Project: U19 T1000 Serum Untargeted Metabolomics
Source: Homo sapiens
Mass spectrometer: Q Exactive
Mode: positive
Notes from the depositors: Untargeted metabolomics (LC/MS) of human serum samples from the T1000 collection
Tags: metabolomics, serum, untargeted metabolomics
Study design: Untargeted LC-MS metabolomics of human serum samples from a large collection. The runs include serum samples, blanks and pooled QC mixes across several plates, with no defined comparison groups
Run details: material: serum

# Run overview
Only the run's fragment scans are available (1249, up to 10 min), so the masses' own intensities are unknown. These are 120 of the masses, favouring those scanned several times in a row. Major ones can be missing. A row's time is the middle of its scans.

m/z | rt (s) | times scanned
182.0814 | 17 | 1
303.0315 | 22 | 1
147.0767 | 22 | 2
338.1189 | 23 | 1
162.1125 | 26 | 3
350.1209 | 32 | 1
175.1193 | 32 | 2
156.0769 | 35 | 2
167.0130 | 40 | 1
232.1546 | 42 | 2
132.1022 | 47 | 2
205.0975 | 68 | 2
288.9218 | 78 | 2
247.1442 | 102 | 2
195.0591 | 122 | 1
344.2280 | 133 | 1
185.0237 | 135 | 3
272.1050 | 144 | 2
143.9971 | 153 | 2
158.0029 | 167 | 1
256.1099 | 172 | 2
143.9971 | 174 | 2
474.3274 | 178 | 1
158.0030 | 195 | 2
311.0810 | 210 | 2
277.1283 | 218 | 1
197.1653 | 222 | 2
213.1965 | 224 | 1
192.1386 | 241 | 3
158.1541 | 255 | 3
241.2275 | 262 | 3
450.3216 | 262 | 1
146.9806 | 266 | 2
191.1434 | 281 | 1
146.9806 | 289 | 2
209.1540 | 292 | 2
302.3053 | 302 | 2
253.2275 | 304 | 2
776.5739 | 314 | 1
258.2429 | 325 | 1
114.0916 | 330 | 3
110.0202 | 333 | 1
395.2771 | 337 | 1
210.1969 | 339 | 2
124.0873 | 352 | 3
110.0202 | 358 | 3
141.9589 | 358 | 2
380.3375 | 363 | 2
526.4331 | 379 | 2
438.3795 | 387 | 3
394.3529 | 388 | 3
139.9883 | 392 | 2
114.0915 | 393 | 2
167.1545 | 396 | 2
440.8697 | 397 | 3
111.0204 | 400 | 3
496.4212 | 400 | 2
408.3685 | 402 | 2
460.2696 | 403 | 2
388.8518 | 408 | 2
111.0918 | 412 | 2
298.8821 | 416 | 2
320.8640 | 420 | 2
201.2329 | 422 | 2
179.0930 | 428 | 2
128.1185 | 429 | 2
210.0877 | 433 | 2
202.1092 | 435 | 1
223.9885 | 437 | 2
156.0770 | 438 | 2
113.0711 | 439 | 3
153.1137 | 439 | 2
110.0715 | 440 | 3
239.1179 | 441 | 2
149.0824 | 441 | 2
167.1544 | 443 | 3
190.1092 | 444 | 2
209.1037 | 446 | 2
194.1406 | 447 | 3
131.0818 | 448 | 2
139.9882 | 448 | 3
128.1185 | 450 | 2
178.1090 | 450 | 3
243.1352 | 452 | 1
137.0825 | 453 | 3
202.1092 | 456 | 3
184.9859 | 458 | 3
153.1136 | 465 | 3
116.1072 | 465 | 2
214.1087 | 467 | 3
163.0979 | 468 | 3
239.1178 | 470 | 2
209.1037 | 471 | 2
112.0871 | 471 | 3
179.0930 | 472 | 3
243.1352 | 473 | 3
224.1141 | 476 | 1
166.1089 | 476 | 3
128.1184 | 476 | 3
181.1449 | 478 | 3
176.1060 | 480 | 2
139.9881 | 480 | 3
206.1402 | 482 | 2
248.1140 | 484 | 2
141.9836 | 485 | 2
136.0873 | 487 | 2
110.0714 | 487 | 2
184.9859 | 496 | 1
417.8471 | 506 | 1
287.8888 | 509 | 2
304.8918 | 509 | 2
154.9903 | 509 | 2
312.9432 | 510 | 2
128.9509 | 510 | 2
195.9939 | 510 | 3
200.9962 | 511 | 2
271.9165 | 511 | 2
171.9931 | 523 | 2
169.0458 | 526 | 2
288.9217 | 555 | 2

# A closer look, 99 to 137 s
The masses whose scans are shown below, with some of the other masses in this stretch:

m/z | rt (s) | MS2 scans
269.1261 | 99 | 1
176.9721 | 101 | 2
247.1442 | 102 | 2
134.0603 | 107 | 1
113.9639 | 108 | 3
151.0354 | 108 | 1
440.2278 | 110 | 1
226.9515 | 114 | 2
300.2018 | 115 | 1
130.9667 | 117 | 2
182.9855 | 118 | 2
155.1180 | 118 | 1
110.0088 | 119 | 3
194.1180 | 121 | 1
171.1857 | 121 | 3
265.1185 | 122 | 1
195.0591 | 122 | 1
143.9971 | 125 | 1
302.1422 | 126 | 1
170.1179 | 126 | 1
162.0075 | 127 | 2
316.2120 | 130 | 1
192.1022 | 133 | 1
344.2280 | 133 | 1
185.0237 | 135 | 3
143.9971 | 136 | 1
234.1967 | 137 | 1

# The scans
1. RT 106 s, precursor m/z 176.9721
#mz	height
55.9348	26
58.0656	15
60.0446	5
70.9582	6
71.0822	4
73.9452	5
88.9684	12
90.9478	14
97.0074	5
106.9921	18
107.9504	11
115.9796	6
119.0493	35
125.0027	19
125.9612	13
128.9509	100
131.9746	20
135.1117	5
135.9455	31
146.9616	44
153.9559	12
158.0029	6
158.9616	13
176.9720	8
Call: Likely inorganic or metal-containing ion. (p = 0.80)

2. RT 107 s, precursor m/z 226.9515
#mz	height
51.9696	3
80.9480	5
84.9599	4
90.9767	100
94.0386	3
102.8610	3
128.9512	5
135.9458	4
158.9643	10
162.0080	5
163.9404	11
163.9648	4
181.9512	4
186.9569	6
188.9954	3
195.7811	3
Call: Likely salt cluster ion. (p = 0.80)

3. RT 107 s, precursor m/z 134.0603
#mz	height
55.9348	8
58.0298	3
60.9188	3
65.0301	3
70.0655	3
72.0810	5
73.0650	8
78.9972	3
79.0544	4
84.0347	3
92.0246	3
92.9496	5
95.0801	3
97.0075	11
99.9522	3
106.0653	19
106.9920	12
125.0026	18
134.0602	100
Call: Composition C8H8NO+; not identified further.

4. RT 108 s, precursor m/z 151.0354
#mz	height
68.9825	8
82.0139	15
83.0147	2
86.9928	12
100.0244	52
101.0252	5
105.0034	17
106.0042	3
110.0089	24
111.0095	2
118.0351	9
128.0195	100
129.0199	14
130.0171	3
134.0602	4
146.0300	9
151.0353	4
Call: Likely magnesium adduct ion: MgC5H7N2O2+. (p = 0.79)

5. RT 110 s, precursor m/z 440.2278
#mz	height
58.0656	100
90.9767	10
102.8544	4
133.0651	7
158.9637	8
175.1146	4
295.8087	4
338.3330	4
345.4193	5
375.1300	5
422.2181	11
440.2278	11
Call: Tentatively CN(C)CC(c1ccc(OC2OC(C(=O)O)C(O)C(O)C2O)cc1)C1(O)CCCCC1 or a related isomer (C22H33NO8, [M+H]+). (p = 0.66). Class: Organooxygen compounds.
Annotated peaks: m/z 440.2278 precursor; m/z 422.2181 C22H32NO7+ (H2O lost); m/z 133.0651 C9H9O+; m/z 58.0656 C3H8N+

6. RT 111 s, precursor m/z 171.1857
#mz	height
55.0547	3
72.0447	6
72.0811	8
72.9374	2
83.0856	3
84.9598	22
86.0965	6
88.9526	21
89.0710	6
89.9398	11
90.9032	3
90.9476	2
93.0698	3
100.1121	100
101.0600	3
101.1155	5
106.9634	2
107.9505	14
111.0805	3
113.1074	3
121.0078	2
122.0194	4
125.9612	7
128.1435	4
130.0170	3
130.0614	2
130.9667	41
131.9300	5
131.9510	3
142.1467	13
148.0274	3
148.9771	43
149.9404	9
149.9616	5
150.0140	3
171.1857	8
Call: Likely formula C10H22N2 ([M+H]+, ion C10H23N2+). Much of the strong signal is not assigned to this ion.

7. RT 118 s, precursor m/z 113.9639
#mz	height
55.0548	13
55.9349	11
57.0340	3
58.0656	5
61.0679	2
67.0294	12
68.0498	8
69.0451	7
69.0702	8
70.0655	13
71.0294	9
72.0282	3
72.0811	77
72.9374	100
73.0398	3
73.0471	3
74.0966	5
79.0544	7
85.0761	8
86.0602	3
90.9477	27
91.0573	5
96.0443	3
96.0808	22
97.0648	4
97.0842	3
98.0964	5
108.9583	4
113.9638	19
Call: Likely iron adduct ion: FeC2H4NO+. This scan alone may not settle the call. (p = 0.95)

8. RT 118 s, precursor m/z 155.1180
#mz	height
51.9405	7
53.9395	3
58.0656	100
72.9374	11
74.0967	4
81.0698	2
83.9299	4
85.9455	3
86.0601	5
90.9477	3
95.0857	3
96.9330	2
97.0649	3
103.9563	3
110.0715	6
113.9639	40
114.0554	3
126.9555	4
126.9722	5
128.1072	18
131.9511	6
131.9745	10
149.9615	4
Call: Likely formula C8H14N2O ([M+H]+, ion C8H15N2O+). (p = 0.80).
Annotated peaks: m/z 128.1072 C7H14NO+ (HCN lost); m/z 86.0601 C4H8NO+ (C4H7N lost); m/z 58.0656 C3H8N+ (C5H7NO lost)
Chance of each structure for C8H14N2O [M+H]+: N-(2-cyanopropan-2-yl)-2-methylpropanamide, CC(C)C(=O)NC(C)(C)C#N (0.09); N-(1-cyanopropyl)butanamide, CCCC(=O)NC(C#N)CC (0.07); N-(1-cyanopropyl)-2-methylpropanamide, CCC(C#N)NC(=O)C(C)C (0.06); other (0.78)

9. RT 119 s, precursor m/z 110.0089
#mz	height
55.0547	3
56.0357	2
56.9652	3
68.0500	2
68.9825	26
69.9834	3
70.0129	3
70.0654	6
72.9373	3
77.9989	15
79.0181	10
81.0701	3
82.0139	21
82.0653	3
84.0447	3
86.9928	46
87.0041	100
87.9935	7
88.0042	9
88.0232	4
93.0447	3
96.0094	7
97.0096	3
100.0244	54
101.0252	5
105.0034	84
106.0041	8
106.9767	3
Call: Likely magnesium adduct ion: MgC3H4NO2+. (p = 0.96)

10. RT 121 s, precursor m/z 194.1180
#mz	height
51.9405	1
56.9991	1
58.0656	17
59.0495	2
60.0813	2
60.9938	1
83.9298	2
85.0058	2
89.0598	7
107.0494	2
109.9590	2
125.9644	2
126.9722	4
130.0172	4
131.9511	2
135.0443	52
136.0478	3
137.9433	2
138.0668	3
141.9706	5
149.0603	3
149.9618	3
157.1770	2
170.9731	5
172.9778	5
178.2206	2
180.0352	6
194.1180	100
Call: Best ion formula, uncertain: C11H16NO2+. (p = 0.66).
Annotated peaks: m/z 194.1180 precursor; m/z 149.0603 C9H9O2+ (C2H7N lost); m/z 135.0443 C8H7O2+ (C3H9N lost); m/z 58.0656 C3H8N+
Chance of each structure for C11H16NO2 [M]+: (3-carboxyphenyl)methyl-trimethylazanium, C[N+](C)(C)Cc1cccc(C(=O)O)c1 (0.40); (4-carboxyphenyl)methyl-trimethylazanium, C[N+](C)(C)Cc1ccc(C(=O)O)cc1 (0.05); other (0.55)

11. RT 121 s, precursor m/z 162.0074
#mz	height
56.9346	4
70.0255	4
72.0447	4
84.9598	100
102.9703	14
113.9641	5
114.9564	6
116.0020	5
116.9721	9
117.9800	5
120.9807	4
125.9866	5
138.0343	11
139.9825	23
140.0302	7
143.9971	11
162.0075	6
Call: Likely inorganic or metal-containing ion. (p = 0.80)

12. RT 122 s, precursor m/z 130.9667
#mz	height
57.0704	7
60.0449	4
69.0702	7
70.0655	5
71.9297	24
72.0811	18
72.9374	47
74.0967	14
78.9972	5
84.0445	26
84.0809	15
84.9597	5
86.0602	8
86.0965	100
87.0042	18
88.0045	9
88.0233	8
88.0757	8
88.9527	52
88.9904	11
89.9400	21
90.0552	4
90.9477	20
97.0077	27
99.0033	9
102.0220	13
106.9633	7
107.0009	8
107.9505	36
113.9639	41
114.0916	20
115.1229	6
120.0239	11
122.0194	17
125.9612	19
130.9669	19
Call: Likely iron adduct ion: FeC2H5NO2+. (p = 0.97)

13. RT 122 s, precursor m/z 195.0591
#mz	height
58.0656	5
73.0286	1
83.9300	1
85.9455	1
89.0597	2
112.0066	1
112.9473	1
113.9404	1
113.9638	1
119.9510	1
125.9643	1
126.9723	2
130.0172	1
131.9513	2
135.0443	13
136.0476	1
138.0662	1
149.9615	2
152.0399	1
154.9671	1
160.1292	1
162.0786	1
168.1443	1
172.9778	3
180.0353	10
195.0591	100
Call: Formula: undetermined. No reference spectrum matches.

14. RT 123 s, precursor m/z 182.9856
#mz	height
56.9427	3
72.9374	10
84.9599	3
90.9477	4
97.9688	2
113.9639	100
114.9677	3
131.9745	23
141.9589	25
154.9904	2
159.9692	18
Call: Likely inorganic or metal-containing ion. (p = 0.80)

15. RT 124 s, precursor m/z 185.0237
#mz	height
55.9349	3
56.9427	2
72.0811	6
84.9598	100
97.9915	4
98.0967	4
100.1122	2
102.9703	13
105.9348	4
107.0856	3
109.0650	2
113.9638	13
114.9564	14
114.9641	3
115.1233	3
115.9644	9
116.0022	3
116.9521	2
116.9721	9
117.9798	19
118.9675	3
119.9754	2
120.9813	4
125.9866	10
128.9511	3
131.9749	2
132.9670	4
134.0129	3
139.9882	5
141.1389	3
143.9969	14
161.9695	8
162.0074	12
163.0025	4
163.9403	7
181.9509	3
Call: Likely inorganic or metal-containing ion. (p = 0.80)

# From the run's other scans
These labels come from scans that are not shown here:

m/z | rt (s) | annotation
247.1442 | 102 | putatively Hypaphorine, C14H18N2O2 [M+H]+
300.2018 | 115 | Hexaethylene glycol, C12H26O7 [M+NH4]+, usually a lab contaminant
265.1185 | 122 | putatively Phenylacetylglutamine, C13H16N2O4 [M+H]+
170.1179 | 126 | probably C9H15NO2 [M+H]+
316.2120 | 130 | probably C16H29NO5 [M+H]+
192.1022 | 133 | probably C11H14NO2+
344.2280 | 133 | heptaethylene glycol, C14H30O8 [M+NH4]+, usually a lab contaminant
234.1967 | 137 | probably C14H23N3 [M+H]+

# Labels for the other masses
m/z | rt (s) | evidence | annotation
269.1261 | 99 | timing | probably [M+Na]+ of the molecule that gives 247.1442 (putatively Hypaphorine)
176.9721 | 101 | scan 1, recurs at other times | probably an inorganic or metal-containing ion (perhaps background, or a peak's tail)
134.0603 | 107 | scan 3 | probably C8H8NO+
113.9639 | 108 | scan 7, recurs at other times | probably an iron adduct ion (perhaps background, or a peak's tail)
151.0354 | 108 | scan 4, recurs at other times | probably a magnesium adduct ion (perhaps background, or a peak's tail)
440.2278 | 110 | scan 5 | tentatively CN(C)CC(c1ccc(OC2OC(C(=O)O)C(O)C(O)C2O)cc1)C1(O)CCCCC1 or an isomer, C22H33NO8 [M+H]+
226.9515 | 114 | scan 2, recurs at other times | probably a salt cluster ion (perhaps background, or a peak's tail)
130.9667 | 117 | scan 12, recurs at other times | probably an iron adduct ion (perhaps background, or a peak's tail)
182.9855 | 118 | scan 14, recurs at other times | probably an inorganic or metal-containing ion (perhaps background, or a peak's tail)
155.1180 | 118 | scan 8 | probably C8H14N2O [M+H]+
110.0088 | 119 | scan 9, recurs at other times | probably a magnesium adduct ion (perhaps background, or a peak's tail)
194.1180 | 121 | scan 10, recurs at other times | tentatively C11H16NO2+ (perhaps background, or a peak's tail)
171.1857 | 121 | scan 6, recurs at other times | probably C10H22N2 [M+H]+ (the spectrum may be mixed) (perhaps background, or a peak's tail)
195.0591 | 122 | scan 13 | unknown
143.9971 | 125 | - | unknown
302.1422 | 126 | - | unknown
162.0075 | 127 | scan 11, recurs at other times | probably an inorganic or metal-containing ion (perhaps background, or a peak's tail)
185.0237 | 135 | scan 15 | probably an inorganic or metal-containing ion
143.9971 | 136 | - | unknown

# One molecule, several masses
- At 102 s, 2 masses probably come from one molecule, putatively Hypaphorine (C14H18N2O2): 247.1442 [M+H]+ and 269.1261 [M+Na]+.